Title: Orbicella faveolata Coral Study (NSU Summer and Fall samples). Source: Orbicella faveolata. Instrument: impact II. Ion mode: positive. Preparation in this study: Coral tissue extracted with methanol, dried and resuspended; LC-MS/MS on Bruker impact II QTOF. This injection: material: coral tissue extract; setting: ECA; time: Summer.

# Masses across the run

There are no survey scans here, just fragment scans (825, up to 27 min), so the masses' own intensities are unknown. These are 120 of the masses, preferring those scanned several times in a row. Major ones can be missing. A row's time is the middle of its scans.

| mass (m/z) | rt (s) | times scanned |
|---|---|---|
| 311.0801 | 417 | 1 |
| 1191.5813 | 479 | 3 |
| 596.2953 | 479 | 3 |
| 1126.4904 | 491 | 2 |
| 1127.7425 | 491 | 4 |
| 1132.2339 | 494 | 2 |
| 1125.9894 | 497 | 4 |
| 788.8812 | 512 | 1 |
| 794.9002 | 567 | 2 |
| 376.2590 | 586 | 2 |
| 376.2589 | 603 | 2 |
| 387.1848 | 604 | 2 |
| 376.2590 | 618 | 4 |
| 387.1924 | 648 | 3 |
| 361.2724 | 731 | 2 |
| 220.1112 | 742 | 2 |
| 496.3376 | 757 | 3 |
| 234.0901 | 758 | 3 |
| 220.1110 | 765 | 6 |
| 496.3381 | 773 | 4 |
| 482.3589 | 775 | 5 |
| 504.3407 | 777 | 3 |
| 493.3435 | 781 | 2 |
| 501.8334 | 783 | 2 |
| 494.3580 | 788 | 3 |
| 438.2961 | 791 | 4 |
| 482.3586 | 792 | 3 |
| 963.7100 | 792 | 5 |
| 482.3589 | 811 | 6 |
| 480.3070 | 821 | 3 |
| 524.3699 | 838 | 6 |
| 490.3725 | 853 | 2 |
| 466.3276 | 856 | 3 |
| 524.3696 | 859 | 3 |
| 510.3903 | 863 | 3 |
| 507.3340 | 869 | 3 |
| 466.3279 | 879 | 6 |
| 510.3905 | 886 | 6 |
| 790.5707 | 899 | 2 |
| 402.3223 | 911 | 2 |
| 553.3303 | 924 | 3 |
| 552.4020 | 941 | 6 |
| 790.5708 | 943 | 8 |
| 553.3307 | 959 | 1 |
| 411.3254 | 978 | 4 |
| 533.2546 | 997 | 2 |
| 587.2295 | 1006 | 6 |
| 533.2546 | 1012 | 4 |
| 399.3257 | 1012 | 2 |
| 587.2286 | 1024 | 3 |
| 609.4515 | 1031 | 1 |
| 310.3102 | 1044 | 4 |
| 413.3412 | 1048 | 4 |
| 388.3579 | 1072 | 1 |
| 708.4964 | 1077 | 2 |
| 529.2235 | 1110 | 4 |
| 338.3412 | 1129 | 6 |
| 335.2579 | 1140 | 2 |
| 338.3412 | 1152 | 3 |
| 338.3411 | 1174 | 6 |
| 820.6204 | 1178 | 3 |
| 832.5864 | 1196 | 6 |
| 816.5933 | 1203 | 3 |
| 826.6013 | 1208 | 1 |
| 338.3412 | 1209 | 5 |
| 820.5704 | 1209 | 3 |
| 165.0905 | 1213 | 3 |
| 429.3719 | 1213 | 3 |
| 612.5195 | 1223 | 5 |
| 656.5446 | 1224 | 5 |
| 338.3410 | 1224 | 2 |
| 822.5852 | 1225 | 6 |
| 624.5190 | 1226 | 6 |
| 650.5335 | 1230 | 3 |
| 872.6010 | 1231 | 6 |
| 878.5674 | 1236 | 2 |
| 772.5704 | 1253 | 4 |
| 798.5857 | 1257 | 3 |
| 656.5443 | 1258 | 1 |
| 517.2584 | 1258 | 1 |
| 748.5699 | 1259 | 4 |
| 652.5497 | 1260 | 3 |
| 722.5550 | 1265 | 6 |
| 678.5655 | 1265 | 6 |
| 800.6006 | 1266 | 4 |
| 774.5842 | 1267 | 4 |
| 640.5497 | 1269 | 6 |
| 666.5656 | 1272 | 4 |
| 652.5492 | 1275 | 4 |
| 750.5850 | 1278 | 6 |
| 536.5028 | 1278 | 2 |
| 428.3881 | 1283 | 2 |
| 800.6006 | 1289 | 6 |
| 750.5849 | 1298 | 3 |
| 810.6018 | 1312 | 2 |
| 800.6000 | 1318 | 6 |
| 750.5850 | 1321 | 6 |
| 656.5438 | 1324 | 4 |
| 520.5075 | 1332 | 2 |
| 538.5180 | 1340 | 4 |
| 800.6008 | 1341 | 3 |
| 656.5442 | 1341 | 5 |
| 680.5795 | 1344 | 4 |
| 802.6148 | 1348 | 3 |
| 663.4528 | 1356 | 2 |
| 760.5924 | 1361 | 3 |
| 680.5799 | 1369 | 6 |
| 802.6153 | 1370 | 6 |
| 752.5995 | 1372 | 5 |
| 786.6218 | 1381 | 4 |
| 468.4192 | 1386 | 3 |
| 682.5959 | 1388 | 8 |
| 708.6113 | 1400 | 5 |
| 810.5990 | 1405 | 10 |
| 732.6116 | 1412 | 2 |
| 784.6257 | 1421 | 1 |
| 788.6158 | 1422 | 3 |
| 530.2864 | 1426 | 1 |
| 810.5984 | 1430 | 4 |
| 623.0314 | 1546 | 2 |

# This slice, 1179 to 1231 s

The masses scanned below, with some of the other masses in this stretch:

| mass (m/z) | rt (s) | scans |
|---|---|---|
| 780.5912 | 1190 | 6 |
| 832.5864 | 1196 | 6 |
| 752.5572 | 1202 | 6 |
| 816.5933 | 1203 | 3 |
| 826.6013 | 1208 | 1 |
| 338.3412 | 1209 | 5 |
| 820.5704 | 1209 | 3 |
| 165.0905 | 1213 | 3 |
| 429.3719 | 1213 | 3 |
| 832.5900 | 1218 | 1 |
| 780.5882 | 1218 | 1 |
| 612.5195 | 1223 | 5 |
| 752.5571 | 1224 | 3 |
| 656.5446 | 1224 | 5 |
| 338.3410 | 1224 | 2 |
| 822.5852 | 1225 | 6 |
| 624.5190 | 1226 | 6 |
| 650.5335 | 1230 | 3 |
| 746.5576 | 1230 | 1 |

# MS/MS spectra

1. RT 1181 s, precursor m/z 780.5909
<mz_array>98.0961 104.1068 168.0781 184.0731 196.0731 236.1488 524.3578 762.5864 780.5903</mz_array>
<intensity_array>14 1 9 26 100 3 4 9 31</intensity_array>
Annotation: Tentative composition C45H83NO7P+.
Fragment ions:
780.5903 C45H83NO7P+ precursor
196.0731 C6H15NO4P+
168.0781 C5H15NO3P+
98.0961 C6H12N+

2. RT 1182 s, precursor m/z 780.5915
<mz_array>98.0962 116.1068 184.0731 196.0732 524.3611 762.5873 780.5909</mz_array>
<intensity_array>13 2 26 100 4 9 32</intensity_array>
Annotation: Tentative composition C45H83NO7P+.
Fragment ions:
780.5909 C45H83NO7P+ precursor
196.0732 C6H15NO4P+
98.0962 C6H12N+

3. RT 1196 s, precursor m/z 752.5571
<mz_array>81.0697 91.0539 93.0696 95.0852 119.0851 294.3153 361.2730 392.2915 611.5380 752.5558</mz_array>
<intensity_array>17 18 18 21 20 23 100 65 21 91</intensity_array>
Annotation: The ion is C43H79NO7P+. Class: Glycerophospholipids.
Fragment ions:
752.5558 C43H79NO7P+ precursor
611.5380 C41H71O3+
361.2730 C23H37O3+
294.3153 C20H40N+
119.0851 C9H11+
95.0852 C7H11+
93.0696 C7H9+
91.0539 C7H7+
81.0697 C6H9+

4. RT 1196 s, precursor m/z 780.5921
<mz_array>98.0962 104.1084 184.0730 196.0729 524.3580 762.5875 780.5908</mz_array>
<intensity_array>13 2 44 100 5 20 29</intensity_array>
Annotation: Tentative composition C45H83NO7P+.
Fragment ions:
780.5908 C45H83NO7P+ precursor
196.0729 C6H15NO4P+
98.0962 C6H12N+

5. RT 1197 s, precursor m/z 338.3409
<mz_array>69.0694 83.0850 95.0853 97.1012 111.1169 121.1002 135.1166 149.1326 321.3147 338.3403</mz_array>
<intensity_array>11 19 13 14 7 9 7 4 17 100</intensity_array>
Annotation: The ion is C22H44NO+. Class: Fatty Acyls.
Fragment ions:
338.3403 C22H44NO+ precursor
321.3147 C22H41O+ loss of NH3
149.1326 C11H17+
135.1166 C10H15+
121.1002 C9H13+
111.1169 C8H15+
97.1012 C7H13+
95.0853 C7H11+
83.0850 C6H11+
69.0694 C5H9+

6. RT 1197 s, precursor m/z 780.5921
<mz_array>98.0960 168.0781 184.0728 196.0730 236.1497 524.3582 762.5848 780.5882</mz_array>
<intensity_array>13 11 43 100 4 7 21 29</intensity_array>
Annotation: Tentative composition C45H83NO7P+.
Fragment ions:
780.5882 C45H83NO7P+ precursor
196.0730 C6H15NO4P+
168.0781 C5H15NO3P+
98.0960 C6H12N+

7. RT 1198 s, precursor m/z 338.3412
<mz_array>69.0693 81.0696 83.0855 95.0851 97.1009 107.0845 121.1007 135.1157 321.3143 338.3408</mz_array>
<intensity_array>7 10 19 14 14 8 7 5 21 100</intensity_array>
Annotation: The ion is C22H44NO+. Class: Fatty Acyls.
Fragment ions:
338.3408 C22H44NO+ precursor
321.3143 C22H41O+ loss of NH3
135.1157 C10H15+
121.1007 C9H13+
107.0845 C8H11+
97.1009 C7H13+
95.0851 C7H11+
83.0855 C6H11+
81.0696 C6H9+
69.0693 C5H9+

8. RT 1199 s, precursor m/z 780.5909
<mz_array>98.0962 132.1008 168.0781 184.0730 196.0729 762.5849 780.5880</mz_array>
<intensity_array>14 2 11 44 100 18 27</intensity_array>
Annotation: Tentative composition C45H83NO7P+.
Fragment ions:
780.5880 C45H83NO7P+ precursor
196.0729 C6H15NO4P+
168.0781 C5H15NO3P+
98.0962 C6H12N+

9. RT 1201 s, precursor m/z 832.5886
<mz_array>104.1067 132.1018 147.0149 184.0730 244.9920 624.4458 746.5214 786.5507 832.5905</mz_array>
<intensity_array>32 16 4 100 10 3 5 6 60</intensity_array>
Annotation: By mass alone: 132.1018 C6H14NO2+, 104.1067 C5H14NO+. No formula scored well. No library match.

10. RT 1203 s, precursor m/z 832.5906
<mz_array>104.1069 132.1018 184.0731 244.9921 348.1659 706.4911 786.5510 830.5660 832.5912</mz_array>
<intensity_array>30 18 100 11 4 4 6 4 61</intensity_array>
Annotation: By mass alone: 132.1018 C6H14NO2+, 104.1069 C5H14NO+. No formula scored well. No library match.

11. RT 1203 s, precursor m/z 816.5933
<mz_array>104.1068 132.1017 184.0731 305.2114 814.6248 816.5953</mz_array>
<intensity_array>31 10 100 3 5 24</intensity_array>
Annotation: By mass alone: 132.1017 C6H14NO2+, 104.1068 C5H14NO+. No formula scored well. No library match.

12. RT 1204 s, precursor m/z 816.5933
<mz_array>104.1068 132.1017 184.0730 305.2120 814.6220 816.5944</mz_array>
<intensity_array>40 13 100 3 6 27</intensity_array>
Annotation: By mass alone: 132.1017 C6H14NO2+, 104.1068 C5H14NO+. No formula scored well. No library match.

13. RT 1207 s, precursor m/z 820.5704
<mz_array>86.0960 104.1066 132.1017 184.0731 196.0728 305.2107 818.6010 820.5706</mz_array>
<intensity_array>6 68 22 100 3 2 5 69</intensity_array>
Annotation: By mass alone: 132.1017 C6H14NO2+, 104.1066 C5H14NO+, 86.0960 C5H12N+. No formula scored well. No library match.

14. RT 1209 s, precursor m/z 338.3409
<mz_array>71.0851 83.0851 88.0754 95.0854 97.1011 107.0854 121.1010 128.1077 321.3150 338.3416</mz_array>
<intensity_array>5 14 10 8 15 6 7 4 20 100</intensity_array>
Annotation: Tentatively the lipid FA 22:1 amide (C22H43NO, [M+H]+).
Fragment ions:
338.3416 C22H44NO+ precursor
321.3150 C22H41O+ loss of NH3
121.1010 C9H13+
107.0854 C8H11+
97.1011 C7H13+
95.0854 C7H11+
88.0754 C4H10NO+
83.0851 C6H11+
71.0851 C5H11+

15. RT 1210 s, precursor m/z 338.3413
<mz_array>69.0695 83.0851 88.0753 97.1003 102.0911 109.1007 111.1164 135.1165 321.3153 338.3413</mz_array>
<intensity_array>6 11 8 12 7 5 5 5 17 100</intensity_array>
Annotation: Tentatively the lipid FA 22:1 amide (C22H43NO, [M+H]+).
Fragment ions:
338.3413 C22H44NO+ precursor
321.3153 C22H41O+ loss of NH3
135.1165 C10H15+
111.1164 C8H15+
109.1007 C8H13+
102.0911 C5H12NO+
97.1003 C7H13+
88.0753 C4H10NO+
83.0851 C6H11+
69.0695 C5H9+

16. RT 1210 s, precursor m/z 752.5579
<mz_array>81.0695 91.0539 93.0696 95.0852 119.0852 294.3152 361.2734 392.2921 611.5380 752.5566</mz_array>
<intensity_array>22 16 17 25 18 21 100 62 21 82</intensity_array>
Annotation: Ion C43H79NO7P+, likely [M+H]+ of C43H78NO7P; structure open. Class: Glycerophospholipids.
Fragment ions:
752.5566 C43H79NO7P+ precursor
611.5380 C41H71O3+
361.2734 C23H37O3+
294.3152 C20H40N+
119.0852 C9H11+
95.0852 C7H11+
93.0696 C7H9+
91.0539 C7H7+
81.0695 C6H9+

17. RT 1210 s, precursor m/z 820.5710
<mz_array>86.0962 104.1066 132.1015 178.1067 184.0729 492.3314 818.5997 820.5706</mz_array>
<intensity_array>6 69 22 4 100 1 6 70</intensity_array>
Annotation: By mass alone: 132.1015 C6H14NO2+, 104.1066 C5H14NO+, 86.0962 C5H12N+. No formula scored well. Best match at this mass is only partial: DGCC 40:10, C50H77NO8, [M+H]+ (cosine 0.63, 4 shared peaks).

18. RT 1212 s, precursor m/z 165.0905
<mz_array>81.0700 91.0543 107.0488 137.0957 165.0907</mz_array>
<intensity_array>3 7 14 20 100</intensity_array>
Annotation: Ion C10H13O2+, likely [M+H]+ of C10H12O2; structure open.
Chance of each structure for C10H12O2 [M+H]+:
5-(furan-3-yl)-2-methylpent-3-enal, CC(C=O)C=CCc1ccoc1, p=12%
3-methoxy-2,4-dimethylbenzaldehyde, COc1c(C)ccc(C=O)c1C, p=4%
not listed, p=84%
Fragment ions:
165.0907 C10H13O2+ precursor
137.0957 C9H13O+ loss of CO
107.0488 C7H7O+ loss of C3H6O
91.0543 C7H7+ loss of C3H6O2
81.0700 C6H9+ loss of C4H4O2

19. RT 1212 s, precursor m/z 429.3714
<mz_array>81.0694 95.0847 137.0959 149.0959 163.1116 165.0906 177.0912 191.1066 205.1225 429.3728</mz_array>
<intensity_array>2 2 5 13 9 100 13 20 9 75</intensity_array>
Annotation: The ion is C29H49O2+. Class: Prenol lipids.
Fragment ions:
429.3728 C29H49O2+ precursor
205.1225 C13H17O2+
191.1066 C12H15O2+
177.0912 C11H13O2+
165.0906 C10H13O2+
163.1116 C11H15O+
149.0959 C10H13O+
137.0959 C9H13O+

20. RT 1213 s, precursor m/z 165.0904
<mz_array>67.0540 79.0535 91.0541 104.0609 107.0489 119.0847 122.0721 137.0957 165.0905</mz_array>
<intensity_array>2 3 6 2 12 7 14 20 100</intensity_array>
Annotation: The ion is C10H13O2+.
Fragment ions:
165.0905 C10H13O2+ precursor
137.0957 C9H13O+ loss of CO
122.0721 C8H10O+•
119.0847 C9H11+ loss of CH2O2
107.0489 C7H7O+ loss of C3H6O
104.0609 C8H8+•
91.0541 C7H7+ loss of C3H6O2
79.0535 C6H7+ loss of C4H6O2
67.0540 C5H7+ loss of C5H6O2

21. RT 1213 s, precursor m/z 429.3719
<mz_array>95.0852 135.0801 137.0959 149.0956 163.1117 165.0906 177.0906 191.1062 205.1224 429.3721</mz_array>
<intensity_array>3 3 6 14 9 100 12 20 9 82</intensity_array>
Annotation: The ion is C29H49O2+. Class: Prenol lipids.
Fragment ions:
429.3721 C29H49O2+ precursor
205.1224 C13H17O2+
191.1062 C12H15O2+
177.0906 C11H13O2+
165.0906 C10H13O2+
163.1117 C11H15O+
149.0956 C10H13O+
137.0959 C9H13O+

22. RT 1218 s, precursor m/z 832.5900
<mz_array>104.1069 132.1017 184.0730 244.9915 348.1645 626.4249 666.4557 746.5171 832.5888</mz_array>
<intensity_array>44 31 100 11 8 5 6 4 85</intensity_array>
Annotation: By mass alone: 132.1017 C6H14NO2+, 104.1069 C5H14NO+. No formula scored well. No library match.

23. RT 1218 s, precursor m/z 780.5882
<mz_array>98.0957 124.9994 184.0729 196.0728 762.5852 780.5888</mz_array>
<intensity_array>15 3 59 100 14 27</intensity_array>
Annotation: Tentative composition C45H83NO7P+. Class: Glycerophospholipids.
Fragment ions:
780.5888 C45H83NO7P+ precursor
196.0728 C6H15NO4P+
98.0957 C6H12N+

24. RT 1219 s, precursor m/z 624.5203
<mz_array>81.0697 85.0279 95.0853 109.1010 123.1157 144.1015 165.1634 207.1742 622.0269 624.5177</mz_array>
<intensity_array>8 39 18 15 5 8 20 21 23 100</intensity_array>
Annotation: By mass alone: 165.1634 C12H21+, 144.1015 C7H14NO2+, 123.1157 C9H15+, 109.1010 C8H13+, 95.0853 C7H11+, 85.0279 C4H5O2+, 81.0697 C6H9+. No formula scored well. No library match.

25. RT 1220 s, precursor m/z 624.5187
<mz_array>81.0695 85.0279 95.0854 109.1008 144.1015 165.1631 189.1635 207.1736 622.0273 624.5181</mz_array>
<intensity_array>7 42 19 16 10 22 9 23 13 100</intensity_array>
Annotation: Tentative formulas, best first: C37H70NO6+, score 0.85. Assuming C37H70NO6+: assigned ions: 207.1736 C14H23O+, 189.1635 C14H21+, 165.1631 C12H21+, 109.1008 C8H13+, 95.0854 C7H11+, 85.0279 C4H5O2+, 81.0695 C6H9+. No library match.

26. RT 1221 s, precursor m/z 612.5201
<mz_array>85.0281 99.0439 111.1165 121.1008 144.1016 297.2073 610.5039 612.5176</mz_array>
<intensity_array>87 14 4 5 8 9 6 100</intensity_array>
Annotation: Tentative formulas, best first: C36H70NO6+, score 0.52. Assuming C36H70NO6+: peaks explained: 121.1008 C9H13+, 111.1165 C8H15+, 99.0439 C5H7O2+, 85.0281 C4H5O2+. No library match.

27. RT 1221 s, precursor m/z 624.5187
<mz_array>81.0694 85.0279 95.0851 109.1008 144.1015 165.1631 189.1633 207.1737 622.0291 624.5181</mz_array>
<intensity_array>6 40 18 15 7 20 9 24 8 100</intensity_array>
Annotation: Tentative formulas, best first: C37H70NO6+, score 0.86. Assuming C37H70NO6+: peaks explained: 207.1737 C14H23O+, 189.1633 C14H21+, 165.1631 C12H21+, 109.1008 C8H13+, 95.0851 C7H11+, 85.0279 C4H5O2+, 81.0694 C6H9+. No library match.

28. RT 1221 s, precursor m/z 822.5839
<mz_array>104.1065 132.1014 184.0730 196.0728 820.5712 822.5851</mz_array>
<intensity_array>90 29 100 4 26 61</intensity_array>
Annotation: By mass alone: 132.1014 C6H14NO2+, 104.1065 C5H14NO+. No formula scored well. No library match.

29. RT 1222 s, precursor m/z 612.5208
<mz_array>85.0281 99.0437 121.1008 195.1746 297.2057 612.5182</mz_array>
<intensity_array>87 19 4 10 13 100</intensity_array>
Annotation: By mass alone: 99.0437 C5H7O2+, 85.0281 C4H5O2+. Tentative formulas, best first: C36H70NO6+, score 0.20. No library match.

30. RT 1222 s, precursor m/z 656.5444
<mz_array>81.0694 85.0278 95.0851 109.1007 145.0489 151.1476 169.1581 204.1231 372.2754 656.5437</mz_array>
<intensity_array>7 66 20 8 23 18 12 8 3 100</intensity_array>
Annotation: By mass alone: 169.1581 C11H21O+, 151.1476 C11H19+, 109.1007 C8H13+, 95.0851 C7H11+, 85.0278 C4H5O2+, 81.0694 C6H9+. No formula scored well. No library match.

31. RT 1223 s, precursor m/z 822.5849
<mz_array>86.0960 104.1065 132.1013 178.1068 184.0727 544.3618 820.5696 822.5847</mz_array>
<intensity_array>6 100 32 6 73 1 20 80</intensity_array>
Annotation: By mass alone: 132.1013 C6H14NO2+, 104.1065 C5H14NO+, 86.0960 C5H12N+. No formula scored well. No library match.

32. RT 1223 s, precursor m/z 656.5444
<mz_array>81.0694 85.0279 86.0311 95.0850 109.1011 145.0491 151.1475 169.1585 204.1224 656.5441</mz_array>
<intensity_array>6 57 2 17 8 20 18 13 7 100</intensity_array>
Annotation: By mass alone: 169.1585 C11H21O+, 151.1475 C11H19+, 145.0491 C6H9O4+, 109.1011 C8H13+, 95.0850 C7H11+, 85.0279 C4H5O2+, 81.0694 C6H9+. No formula scored well. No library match.

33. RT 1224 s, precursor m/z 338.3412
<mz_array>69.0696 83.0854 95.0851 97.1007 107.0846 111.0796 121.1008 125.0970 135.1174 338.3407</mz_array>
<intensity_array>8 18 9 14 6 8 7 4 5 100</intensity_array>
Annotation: The ion is C22H44NO+.
Fragment ions:
338.3407 C22H44NO+ precursor
121.1008 C9H13+
111.0796 C7H11O+
107.0846 C8H11+
97.1007 C7H13+
95.0851 C7H11+
83.0854 C6H11+
69.0696 C5H9+

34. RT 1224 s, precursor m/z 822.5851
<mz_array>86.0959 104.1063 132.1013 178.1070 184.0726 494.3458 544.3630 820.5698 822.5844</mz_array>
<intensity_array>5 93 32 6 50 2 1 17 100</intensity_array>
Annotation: By mass alone: 132.1013 C6H14NO2+, 104.1063 C5H14NO+, 86.0959 C5H12N+. No formula scored well. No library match.

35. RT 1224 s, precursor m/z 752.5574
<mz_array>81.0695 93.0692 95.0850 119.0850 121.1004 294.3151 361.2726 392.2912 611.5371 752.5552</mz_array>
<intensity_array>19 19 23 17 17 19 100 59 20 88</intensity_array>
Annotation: Ion C43H79NO7P+, likely [M+H]+ of C43H78NO7P; structure open. Class: Glycerophospholipids.
Fragment ions:
752.5552 C43H79NO7P+ precursor
611.5371 C41H71O3+
392.2912 C20H43NO4P+
361.2726 C23H37O3+
294.3151 C20H40N+
121.1004 C9H13+
119.0850 C9H11+
95.0850 C7H11+
93.0692 C7H9+
81.0695 C6H9+

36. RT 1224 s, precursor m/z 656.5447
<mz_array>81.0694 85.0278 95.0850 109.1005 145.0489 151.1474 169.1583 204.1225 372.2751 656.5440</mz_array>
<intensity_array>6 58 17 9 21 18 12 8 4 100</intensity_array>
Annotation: By mass alone: 169.1583 C11H21O+, 151.1474 C11H19+, 109.1005 C8H13+, 95.0850 C7H11+, 85.0278 C4H5O2+, 81.0694 C6H9+. No formula scored well. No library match.

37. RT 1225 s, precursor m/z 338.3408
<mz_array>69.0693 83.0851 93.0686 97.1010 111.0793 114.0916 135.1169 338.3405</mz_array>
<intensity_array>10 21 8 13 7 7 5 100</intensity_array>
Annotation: Ion C22H44NO+, likely [M+H]+ of C22H43NO; structure open.
Fragment ions:
338.3405 C22H44NO+ precursor
135.1169 C10H15+
114.0916 C6H12NO+
111.0793 C7H11O+
97.1010 C7H13+
93.0686 C7H9+
83.0851 C6H11+
69.0693 C5H9+

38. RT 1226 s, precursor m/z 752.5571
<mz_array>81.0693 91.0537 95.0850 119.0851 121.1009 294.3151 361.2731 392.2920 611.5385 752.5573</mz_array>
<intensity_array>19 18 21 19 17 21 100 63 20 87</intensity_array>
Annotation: Ion C43H79NO7P+, likely [M+H]+ of C43H78NO7P; structure open. Class: Glycerophospholipids.
Fragment ions:
752.5573 C43H79NO7P+ precursor
611.5385 C41H71O3+
361.2731 C23H37O3+
294.3151 C20H40N+
121.1009 C9H13+
119.0851 C9H11+
95.0850 C7H11+
91.0537 C7H7+
81.0693 C6H9+

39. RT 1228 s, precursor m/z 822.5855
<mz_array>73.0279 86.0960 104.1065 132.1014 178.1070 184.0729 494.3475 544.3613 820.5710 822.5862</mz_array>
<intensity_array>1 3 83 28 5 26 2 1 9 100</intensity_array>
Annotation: By mass alone: 132.1014 C6H14NO2+, 104.1065 C5H14NO+. No formula scored well. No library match.

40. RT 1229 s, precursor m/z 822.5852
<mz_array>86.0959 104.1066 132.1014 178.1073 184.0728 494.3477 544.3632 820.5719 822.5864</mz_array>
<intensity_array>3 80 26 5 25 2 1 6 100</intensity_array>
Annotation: By mass alone: 132.1014 C6H14NO2+, 104.1066 C5H14NO+. No formula scored well. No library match.

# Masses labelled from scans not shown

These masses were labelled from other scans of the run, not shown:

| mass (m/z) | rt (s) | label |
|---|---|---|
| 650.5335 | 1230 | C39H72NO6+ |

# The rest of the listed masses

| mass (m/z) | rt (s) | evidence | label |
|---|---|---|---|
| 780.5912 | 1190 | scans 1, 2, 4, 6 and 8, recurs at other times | tentatively C45H83NO7P+ (perhaps background, or a peak's tail) |
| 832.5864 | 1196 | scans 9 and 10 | not assigned |
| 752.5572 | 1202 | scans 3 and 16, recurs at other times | probably C43H78NO7P [M+H]+ (perhaps background, or a peak's tail) |
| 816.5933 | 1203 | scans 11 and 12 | not assigned |
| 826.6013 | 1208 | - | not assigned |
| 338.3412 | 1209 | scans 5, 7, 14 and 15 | tentatively FA 22:1 amide, C22H43NO [M+H]+, usually a lab contaminant |
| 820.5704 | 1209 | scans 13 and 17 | not assigned |
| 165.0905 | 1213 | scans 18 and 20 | probably C10H12O2 [M+H]+ |
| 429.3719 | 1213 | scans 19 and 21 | C29H49O2+ |
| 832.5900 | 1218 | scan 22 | not assigned |
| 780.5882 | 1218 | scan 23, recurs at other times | tentatively C45H83NO7P+ (perhaps background, or a peak's tail) |
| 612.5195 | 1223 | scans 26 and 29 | not assigned |
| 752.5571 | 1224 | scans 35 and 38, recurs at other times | probably C43H78NO7P [M+H]+ (perhaps background, or a peak's tail) |
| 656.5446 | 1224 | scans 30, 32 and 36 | not assigned |
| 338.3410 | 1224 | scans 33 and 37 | probably C22H43NO [M+H]+ |
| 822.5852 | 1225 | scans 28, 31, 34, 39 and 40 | not assigned |
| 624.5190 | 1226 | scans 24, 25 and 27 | not assigned |
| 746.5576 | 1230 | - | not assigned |